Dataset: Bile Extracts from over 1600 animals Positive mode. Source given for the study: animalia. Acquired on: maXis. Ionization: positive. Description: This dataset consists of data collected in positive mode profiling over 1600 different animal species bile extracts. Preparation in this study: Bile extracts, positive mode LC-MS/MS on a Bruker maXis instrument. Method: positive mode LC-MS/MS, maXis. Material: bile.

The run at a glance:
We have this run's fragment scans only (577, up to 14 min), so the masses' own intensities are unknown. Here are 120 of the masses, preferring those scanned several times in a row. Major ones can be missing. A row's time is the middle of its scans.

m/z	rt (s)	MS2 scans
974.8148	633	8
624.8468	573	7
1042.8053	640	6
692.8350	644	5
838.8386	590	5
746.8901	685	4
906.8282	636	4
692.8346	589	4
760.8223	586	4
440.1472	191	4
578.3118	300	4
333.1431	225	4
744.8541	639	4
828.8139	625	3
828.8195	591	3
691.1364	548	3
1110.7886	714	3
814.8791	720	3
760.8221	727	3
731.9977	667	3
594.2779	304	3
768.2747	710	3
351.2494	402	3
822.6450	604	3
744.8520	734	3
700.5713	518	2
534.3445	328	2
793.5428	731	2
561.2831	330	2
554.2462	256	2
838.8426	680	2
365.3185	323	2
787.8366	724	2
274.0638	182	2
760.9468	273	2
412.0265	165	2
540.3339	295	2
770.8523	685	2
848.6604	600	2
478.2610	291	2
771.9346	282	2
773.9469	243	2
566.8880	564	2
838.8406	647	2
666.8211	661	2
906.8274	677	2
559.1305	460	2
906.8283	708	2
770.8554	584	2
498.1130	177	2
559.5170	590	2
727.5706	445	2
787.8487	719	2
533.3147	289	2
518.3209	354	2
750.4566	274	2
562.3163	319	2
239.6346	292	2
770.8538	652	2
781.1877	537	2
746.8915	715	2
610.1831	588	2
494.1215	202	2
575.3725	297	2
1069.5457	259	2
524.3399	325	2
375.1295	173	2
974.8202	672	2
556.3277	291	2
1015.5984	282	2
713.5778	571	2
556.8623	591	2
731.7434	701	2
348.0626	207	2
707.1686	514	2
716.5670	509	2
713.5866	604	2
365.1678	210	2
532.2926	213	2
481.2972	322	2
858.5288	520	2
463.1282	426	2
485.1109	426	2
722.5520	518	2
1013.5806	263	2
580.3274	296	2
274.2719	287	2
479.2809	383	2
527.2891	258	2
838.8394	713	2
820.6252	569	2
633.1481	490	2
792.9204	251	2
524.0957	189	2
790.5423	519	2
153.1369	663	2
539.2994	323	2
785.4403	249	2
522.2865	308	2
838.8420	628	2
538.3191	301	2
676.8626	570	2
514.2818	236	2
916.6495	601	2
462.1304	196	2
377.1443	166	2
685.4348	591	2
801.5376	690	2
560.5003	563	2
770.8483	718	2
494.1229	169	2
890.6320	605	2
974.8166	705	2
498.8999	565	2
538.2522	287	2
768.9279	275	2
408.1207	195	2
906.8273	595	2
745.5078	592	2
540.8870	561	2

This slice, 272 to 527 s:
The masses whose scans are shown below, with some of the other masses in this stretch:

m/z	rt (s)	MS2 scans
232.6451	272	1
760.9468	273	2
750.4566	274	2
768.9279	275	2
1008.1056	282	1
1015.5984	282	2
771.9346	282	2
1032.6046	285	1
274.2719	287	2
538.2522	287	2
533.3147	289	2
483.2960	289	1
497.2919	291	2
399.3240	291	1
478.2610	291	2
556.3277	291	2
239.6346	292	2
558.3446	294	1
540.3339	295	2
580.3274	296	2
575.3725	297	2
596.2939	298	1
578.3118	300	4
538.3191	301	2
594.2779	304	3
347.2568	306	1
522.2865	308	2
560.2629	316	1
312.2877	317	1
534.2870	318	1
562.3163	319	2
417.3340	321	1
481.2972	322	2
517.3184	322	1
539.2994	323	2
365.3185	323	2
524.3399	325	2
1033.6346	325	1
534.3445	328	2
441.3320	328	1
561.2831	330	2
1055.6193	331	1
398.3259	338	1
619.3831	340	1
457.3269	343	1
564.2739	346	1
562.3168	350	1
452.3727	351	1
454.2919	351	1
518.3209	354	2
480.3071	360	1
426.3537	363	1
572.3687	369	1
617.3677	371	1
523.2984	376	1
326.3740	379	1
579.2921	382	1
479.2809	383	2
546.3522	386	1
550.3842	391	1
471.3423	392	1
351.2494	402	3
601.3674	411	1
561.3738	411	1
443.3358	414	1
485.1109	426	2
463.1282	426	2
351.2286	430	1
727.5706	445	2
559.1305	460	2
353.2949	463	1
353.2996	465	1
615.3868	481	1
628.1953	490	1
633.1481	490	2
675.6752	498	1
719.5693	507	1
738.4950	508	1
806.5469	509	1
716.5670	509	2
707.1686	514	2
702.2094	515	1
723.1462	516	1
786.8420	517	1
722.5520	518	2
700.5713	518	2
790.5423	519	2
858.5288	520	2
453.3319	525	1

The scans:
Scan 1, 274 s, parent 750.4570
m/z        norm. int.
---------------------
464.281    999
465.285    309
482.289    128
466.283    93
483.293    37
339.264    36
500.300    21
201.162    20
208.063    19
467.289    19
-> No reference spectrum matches. Formula candidates: C44H64NO9+ 0.18.

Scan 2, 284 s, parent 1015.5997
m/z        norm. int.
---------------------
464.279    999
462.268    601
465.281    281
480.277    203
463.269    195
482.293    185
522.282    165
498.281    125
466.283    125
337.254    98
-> C54H88NaO16+; most likely C27H44O8 as [2M+Na]+. No structure assigned. Another ion of the same compound would help confirm this.

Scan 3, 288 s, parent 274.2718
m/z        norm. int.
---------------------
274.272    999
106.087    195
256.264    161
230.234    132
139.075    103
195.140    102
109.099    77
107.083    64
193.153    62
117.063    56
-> Ion formula C16H36NO2+; adduct and structure open. A better scan would help confirm this.

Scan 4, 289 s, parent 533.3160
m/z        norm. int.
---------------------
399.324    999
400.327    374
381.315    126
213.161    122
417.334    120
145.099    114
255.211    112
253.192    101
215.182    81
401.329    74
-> Ion formula C27H49O8S+; adduct and structure open. Some main peaks are unassigned, so the spectrum may be mixed.

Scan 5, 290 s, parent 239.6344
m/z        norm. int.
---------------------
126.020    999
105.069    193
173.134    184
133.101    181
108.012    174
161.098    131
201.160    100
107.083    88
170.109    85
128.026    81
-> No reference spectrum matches. Formula: undetermined.

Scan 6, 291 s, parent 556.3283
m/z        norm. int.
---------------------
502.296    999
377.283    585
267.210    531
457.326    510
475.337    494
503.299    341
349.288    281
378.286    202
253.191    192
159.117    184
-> C29H50NO7S+; most likely C29H49NO7S as [M+H]+. No structure assigned.
Fragment ions: 502.296 = C29H44NO4S+ (3 H2O lost); 475.337 = C29H47O5+ (H3NO2S lost); 457.326 = C29H45O4+; 349.288 = C26H37+; 267.210 = C20H27+; 159.117 = C12H15+
Candidates for C29H49NO7S [M+H]+, with the chance of each: CC(=CCCC(C)C1CCC2C3C(O)CC4CC(O)CCC4(C)C3CC(O)C12C)C(=O)NCCS(=O)(=O)O (in silico) (12%); other (88%)

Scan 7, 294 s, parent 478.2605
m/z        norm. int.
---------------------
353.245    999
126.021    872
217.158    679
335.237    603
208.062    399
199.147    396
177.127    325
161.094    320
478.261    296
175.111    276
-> C26H40NO5S+; most likely C26H39NO5S as [M+H]+. No structure assigned.
Fragment ions: 478.261 = precursor; 353.245 = C24H33O2+; 217.158 = C15H21O+; 208.062 = C7H14NO4S+; 199.147 = C15H19+; 177.127 = C12H17O+; 175.111 = C12H15O+; 126.021 = C2H8NO3S+
Candidates, with the chance of each: CC(CCC(=O)NCCS(=O)(=O)O)C1CCC2C3C=CC4=CC(=O)CCC4(C)C3CCC12C as [M+H]+ (in silico) (17%); CC(CCC(=O)NCCS(=O)(=O)O)C1CCC2C3C(O)CC4=CC(=O)CCC4(C)C3CCC12C as [M+H-H2O]+ (6%); other (77%)

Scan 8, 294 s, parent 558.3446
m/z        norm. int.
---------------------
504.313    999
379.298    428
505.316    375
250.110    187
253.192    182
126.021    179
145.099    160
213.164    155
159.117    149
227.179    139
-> Tentatively CC(CCCC(C)C1CCC2C3C(O)CC4CC(O)CCC4(C)C3CC(O)C12C)C(=O)NCCS(=O)(=O)O or a related isomer (C29H51NO7S, [M+H]+).
Fragment ions: 504.313 = C29H46NO4S+ (3 H2O lost); 379.298 = C27H39O+; 253.192 = C19H25+; 250.110 = C10H20NO4S+; 227.179 = C17H23+; 213.164 = C16H21+; 159.117 = C12H15+; 126.021 = C2H8NO3S+
Candidates for C29H51NO7S [M+H]+, with the chance of each: CC(CCCC(C)C1CCC2C3C(O)CC4CC(O)CCC4(C)C3CC(O)C12C)C(=O)NCCS(=O)(=O)O (27%); CC(CCCC(C)C1C(O)CC2C3C(O)CC4CC(O)CCC4(C)C3CCC21C)C(=O)NCCS(=O)(=O)O (in silico) (6%); CC(CCCC(C)C1CCC2C3C(O)CC4CC(O)CC(O)C4(C)C3CCC12C)C(=O)NCCS(=O)(=O)O (5%); other (62%)

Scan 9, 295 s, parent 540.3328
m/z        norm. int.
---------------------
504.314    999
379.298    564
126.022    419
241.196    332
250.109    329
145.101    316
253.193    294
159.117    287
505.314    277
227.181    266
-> Elutes with scan 8, and the two masses fit one molecule, C29H51NO7S, as [M+H]+ there and [M+H-H2O]+ here. That would make the ion C29H50NO6S+.
Fragment ions: 504.314 = C29H46NO4S+ (2 H2O lost); 253.193 = C19H25+; 227.181 = C14H27S+; 159.117 = C12H15+; 145.101 = C11H13+; 126.022 = C2H8NO3S+

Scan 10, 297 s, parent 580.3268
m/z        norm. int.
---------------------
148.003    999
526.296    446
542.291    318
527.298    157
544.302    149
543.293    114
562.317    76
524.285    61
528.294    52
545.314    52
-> Appears at about the same time as scan 8, and the two masses fit one molecule, C29H51NO7S, as [M+H]+ there and [M+Na]+ here. So this ion is probably C29H51NNaO7S+.
Fragment ions: 562.317 = C29H49NNaO6S+ (H2O lost)

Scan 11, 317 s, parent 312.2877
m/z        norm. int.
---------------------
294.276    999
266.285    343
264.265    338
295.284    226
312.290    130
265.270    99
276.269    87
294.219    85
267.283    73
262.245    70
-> Ion formula C19H38NO2+; adduct and structure open.
Fragment ions: 312.290 = precursor; 294.276 = C19H36NO+ (H2O lost); 276.269 = C19H34N+ (2 H2O lost); 266.285 = C18H36N+ (CH2O2 lost)

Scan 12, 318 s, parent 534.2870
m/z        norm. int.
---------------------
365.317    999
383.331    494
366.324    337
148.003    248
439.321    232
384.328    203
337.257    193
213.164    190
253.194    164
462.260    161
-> Best ion formula, uncertain: C27H45NNaO6S+. A better scan would help confirm this.
Fragment ions: 439.321 = C27H44NaO3+ (HNO3S lost); 384.328 = C26H42NO+; 213.164 = C16H21+

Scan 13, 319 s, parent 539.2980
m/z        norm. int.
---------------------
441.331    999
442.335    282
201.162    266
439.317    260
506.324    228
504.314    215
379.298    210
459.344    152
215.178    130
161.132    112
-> C27H48NaO7S+; most likely C27H48O7S as [M+Na]+. No structure assigned. Class: Steroids and steroid derivatives.
Fragment ions: 459.344 = C27H48NaO4+ (SO3 lost); 441.331 = C27H46NaO3+ (H2O4S lost); 161.132 = C12H17+
Candidates for C27H48O7S [M+Na]+, with the chance of each: CC(CO)CCCC(C)C1CCC2C3C(O)CC4C(O)C(OS(=O)(=O)O)CCC4(C)C3CCC12C (7%); CC(C)C(CCC(C)C1CC(O)C2C3CC(O)C4CC(O)CCC4(C)C3CCC12C)OS(=O)(=O)O (7%); other (86%)

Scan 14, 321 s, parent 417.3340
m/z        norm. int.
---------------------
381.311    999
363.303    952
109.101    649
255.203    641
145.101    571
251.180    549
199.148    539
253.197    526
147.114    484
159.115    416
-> Ion formula C27H45O3+; adduct and structure open.
Fragment ions: 381.311 = C27H41O+ (2 H2O lost); 363.303 = C27H39+ (3 H2O lost); 199.148 = C15H19+; 159.115 = C12H15+; 145.101 = C11H13+; 109.101 = C8H13+

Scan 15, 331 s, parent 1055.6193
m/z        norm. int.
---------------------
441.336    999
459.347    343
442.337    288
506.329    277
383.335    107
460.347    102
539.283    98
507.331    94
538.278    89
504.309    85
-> C54H96NaO14S2+; most likely C27H48O7S as [2M+Na]+. No structure assigned. Another ion of the same compound would help confirm this.
Fragment ions: 383.335 = C24H47OS+

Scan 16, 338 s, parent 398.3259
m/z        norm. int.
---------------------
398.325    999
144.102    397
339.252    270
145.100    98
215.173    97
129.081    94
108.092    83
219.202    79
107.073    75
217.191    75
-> Best ion formula, uncertain: C23H44NO4+.

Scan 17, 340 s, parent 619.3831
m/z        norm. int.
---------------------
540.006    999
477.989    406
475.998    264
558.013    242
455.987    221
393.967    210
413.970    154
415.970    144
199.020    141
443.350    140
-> Ion formula C35H55O9+; adduct and structure open. A better scan would help confirm this. Some main peaks are unassigned, so the spectrum may be mixed.

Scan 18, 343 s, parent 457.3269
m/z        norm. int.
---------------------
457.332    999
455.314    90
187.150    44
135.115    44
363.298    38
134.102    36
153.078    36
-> Best ion formula, uncertain: C29H45O4+. A better scan would help confirm this.

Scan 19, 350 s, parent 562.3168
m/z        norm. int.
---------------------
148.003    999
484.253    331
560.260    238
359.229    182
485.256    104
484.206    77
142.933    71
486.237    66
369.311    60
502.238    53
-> Best ion formula, uncertain: C29H49NNaO6S+. Another ion of the same compound would help confirm this.

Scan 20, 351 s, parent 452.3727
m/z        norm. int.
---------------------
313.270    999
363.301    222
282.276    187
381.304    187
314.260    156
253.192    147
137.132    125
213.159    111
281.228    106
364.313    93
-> Best ion formula, uncertain: C27H50NO4+.
Fragment ions: 363.301 = C27H39+; 313.270 = C19H37O3+; 282.276 = C18H36NO+; 137.132 = C10H17+

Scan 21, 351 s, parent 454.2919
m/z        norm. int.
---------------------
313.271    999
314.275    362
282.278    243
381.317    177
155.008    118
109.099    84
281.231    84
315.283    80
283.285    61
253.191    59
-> lysophosphatidylethanolamine; LPE 16:0; C21H44NO7P; [M+H]+.
Fragment ions: 313.271 = C19H37O3+; 282.278 = C18H36NO+; 253.191 = C12H30O3P+

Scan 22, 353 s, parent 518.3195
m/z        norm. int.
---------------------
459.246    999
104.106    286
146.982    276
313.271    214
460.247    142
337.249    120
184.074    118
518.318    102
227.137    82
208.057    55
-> Lipid LPC 16:0 (C24H50NO7P, [M+Na]+); chains and positions are not fixed.
Fragment ions: 518.318 = precursor; 459.246 = C21H41NaO7P+ (C3H9N lost); 313.271 = C19H37O3+; 146.982 = C2H5NaO4P+; 104.106 = C5H14NO+

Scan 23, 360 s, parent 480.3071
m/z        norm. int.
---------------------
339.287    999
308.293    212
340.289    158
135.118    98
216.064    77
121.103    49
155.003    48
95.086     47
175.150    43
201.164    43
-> Lipid: LPE 18:1 (C23H46NO7P, [M+H]+).
Fragment ions: 339.287 = C21H39O3+; 308.293 = C20H38NO+; 201.164 = C15H21+; 95.086 = C7H11+

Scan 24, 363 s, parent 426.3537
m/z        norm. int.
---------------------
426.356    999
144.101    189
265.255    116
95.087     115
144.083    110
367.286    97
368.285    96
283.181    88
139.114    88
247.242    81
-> Ion formula C25H48NO4+; adduct and structure open. A better scan would help confirm this.

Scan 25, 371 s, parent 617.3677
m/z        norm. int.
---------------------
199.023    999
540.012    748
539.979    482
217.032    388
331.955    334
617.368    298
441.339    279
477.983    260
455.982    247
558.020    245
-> Ion formula C33H54NaO9+; adduct and structure open. A better scan would help confirm this. Some main peaks are unassigned, so the spectrum may be mixed.

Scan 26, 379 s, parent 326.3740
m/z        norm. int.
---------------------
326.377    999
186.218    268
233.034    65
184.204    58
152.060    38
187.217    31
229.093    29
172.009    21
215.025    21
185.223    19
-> Best ion formula, uncertain: C22H48N+. A better scan would help confirm this.

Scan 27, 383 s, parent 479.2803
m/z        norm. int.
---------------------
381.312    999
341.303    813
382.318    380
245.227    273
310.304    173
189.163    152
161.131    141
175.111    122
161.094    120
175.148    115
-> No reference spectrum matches. Formula: undetermined.

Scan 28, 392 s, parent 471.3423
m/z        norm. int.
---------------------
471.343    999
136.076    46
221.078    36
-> Best ion formula, uncertain: C30H47O4+. A better scan would help confirm this.

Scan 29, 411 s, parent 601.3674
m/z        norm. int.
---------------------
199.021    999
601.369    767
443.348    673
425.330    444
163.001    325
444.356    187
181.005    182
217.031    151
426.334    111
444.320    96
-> Best ion formula, uncertain: C33H54NaO8+.
Fragment ions: 601.369 = precursor; 217.031 = C6H10NaO7+; 199.021 = C6H8NaO6+
Candidates for C33H54O8 [M+Na]+, with the chance of each: CC(C)CC(=O)CC(C)C1CCC2C3CCC4CC(OC5OC(C(=O)O)C(O)C(O)C5O)CCC4(C)C3CCC12C (11%); other (89%)

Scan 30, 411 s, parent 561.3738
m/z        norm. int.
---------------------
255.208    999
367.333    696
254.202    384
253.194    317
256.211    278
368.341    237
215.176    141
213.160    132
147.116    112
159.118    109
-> Best ion formula, uncertain: C33H53O7+.
Fragment ions: 367.333 = C27H43+; 255.208 = C19H27+; 253.194 = C19H25+; 147.116 = C11H15+
Candidates for C33H52O7 [M+H]+, with the chance of each: Vitamin D3 glucosiduronate, C=C1CCC(OC2OC(C(=O)O)C(O)C(O)C2O)CC1=CC=C1CCCC2(C)C1CCC2C(C)CCCC(C)C (18%); other (82%)

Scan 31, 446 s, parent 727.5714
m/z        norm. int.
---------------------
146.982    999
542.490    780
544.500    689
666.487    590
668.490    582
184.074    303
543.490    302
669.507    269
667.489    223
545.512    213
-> C39H81N2NaO6P+; most likely C39H81N2O6P as [M+Na]+. No structure assigned.
Fragment ions: 146.982 = C2H5NaO4P+

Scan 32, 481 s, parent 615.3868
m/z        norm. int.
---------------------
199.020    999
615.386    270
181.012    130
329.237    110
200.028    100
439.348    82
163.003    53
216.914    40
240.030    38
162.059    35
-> Best ion formula, uncertain: C34H56NaO8+.
Fragment ions: 615.386 = precursor; 199.020 = C6H8NaO6+; 181.012 = C8H5O5+

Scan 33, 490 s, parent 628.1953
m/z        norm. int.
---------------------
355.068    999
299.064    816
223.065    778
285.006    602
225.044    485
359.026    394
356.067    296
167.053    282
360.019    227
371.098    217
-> Likely siloxane background ion.

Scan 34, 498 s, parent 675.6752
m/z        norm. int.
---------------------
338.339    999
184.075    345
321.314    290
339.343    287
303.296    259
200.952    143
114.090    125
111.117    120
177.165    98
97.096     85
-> Possibly a dimer of the ion at 338.339. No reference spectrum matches. Formula candidates: C44H87N2O2+ 0.23. Small ions: 111.117 C8H15+.

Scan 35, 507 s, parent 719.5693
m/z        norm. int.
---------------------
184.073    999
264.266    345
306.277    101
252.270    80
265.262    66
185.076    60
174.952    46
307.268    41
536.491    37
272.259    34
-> Tentatively the lipid PE O-34:2 (C39H76NO7P, [M+NH4]+). Another ion of the same compound would help confirm this.
Fragment ions: 306.277 = C20H36NO+; 265.262 = C17H33N2+; 264.266 = C18H34N+; 252.270 = C17H34N+; 184.073 = C5H15NO4P+

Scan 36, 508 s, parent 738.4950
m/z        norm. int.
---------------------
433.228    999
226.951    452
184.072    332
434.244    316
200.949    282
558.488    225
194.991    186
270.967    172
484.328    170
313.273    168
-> Best ion formula, uncertain: C41H71NO8P+. The selected precursor is its M+2 isotope peak.

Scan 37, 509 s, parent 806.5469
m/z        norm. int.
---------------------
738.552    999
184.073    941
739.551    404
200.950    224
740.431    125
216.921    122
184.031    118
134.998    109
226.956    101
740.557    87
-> Best ion formula, uncertain: C46H79NO8P+. The selected precursor is its M+2 isotope peak.

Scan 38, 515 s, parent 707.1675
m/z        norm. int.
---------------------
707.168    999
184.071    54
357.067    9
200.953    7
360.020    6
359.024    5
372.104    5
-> Likely siloxane background ion. A better scan would help confirm this.

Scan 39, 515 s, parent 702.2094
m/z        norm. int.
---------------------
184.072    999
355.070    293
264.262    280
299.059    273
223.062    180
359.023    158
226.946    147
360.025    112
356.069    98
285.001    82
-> Likely siloxane background ion.

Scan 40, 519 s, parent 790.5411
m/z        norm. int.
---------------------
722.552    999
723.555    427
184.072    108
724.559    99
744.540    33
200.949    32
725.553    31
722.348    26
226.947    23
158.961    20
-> Best ion formula, uncertain: C45H77NO8P+. A better scan would help confirm this.

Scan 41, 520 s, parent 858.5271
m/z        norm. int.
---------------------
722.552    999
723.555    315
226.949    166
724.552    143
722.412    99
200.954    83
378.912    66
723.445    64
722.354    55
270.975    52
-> Best ion formula, uncertain: C46H78NNaO10P+. Another ion of the same compound would help confirm this.

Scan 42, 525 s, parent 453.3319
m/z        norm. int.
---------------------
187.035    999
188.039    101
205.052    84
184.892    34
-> Best ion formula, uncertain: C28H46NaO3+.
Fragment ions: 187.035 = C9H8NaO3+
Candidates for C28H46O3 [M+Na]+, with the chance of each: Cc1c(O)cc2c(c1C=O)OC(C)(CCCC(C)CCCC(C)CCCC(C)C)CC2 (11%); Cc1cc(O)c(C=O)c2c1OC(C)(CCCC(C)CCCC(C)CCCC(C)C)CC2 (10%); CC(=O)c1c(O)ccc2c1OC(C)(CCCC(C)CCCC(C)CCCC(C)C)CC2 (6%); CC(=O)c1cc2c(cc1O)OC(C)(CCCC(C)CCCC(C)CCCC(C)C)CC2 (4%); other (69%)

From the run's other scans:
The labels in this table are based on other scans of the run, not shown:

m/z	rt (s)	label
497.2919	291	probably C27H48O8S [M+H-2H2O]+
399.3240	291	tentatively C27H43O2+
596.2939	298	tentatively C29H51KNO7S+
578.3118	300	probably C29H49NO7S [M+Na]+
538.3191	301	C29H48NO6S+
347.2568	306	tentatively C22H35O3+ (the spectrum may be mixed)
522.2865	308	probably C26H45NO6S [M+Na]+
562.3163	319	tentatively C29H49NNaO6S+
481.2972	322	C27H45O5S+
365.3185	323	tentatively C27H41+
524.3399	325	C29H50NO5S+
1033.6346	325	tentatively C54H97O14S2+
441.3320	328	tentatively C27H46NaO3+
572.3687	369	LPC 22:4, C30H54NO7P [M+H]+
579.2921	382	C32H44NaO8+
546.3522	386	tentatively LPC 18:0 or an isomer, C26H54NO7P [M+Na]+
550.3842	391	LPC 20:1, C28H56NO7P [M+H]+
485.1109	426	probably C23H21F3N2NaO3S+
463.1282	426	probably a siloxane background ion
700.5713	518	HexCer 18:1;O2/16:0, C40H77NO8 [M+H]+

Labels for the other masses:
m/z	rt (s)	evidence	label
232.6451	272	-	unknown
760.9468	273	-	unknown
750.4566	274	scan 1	unknown
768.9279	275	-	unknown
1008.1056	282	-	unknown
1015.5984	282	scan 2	probably C27H44O8 [2M+Na]+
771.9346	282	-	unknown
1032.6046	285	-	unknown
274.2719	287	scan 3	probably C16H36NO2+
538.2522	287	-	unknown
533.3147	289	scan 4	probably C27H49O8S+ (the spectrum may be mixed)
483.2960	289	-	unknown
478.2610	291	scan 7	probably C26H39NO5S [M+H]+
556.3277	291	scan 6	probably C29H49NO7S [M+H]+
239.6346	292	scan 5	unknown
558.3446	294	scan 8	tentatively CC(CCCC(C)C1CCC2C3C(O)CC4CC(O)CCC4(C)C3CC(O)C12C)C(=O)NCCS(=O)(=O)O or an isomer, C29H51NO7S [M+H]+
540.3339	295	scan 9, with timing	probably [M+H-H2O]+ of the molecule that gives 558.3446 (C29H51NO7S)
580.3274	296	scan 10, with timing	probably [M+Na]+ of the molecule that gives 558.3446 (C29H51NO7S)
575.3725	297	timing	probably [M+NH4]+ of the molecule that gives 558.3446 (C29H51NO7S)
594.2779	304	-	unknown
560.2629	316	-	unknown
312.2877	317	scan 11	C19H38NO2+
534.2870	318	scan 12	tentatively C27H45NNaO6S+
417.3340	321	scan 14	C27H45O3+
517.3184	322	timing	probably [M+H]+ of the molecule that gives 539.2994 (C27H48O7S)
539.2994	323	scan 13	probably C27H48O7S [M+Na]+
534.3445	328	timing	probably [M+NH4]+ of the molecule that gives 539.2994 (C27H48O7S)
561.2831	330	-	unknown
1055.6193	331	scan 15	probably C27H48O7S [2M+Na]+
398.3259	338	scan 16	tentatively C23H44NO4+
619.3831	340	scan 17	probably C35H55O9+ (the spectrum may be mixed)
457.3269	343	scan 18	tentatively C29H45O4+
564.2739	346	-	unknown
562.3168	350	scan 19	tentatively C29H49NNaO6S+
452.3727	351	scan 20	tentatively C27H50NO4+
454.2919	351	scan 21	LPE 16:0, C21H44NO7P [M+H]+
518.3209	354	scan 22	LPC 16:0, C24H50NO7P [M+Na]+
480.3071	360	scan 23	LPE 18:1, C23H46NO7P [M+H]+
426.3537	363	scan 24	probably C25H48NO4+
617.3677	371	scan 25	probably C33H54NaO9+ (the spectrum may be mixed)
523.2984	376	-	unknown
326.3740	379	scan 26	tentatively C22H48N+
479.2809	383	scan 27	unknown
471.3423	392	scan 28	tentatively C30H47O4+
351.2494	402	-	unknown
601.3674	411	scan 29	tentatively C33H54NaO8+
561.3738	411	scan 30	tentatively C33H53O7+
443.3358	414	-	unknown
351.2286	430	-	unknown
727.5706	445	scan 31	probably C39H81N2O6P [M+Na]+
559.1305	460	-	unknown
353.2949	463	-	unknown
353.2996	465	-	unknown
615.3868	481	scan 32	tentatively C34H56NaO8+
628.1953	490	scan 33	probably a siloxane background ion
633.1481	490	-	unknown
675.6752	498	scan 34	unknown
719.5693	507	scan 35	tentatively PE O-34:2, C39H76NO7P [M+NH4]+
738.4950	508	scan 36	perhaps an isotope peak of C41H71NO8P+
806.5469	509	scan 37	perhaps an isotope peak of C46H79NO8P+
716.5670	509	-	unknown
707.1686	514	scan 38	probably a siloxane background ion
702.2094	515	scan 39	probably a siloxane background ion
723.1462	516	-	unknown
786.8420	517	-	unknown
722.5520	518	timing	probably [M+Na]+ of the molecule that gives 700.5713 (HexCer 18:1;O2/16:0)
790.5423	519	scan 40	tentatively C45H77NO8P+
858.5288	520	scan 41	tentatively C46H78NNaO10P+
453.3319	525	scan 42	tentatively C28H46NaO3+

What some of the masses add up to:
- At 294 s, 4 masses probably come from one molecule, tentatively CC(CCCC(C)C1CCC2C3C(O)CC4CC(O)CCC4(C)C3CC(O)C12C)C(=O)NCCS(=O)(=O)O or an isomer (C29H51NO7S): 558.3446 [M+H]+, 580.3274 [M+Na]+, 575.3725 [M+NH4]+ and 540.3339 [M+H-H2O]+.
- At 323 s, 3 masses probably come from one molecule, C27H48O7S: 539.2994 [M+Na]+, 517.3184 [M+H]+ and 534.3445 [M+NH4]+.
- At 518 s, 2 masses probably come from one molecule, HexCer 18:1;O2/16:0 (C40H77NO8): 700.5713 [M+H]+ and 722.5520 [M+Na]+.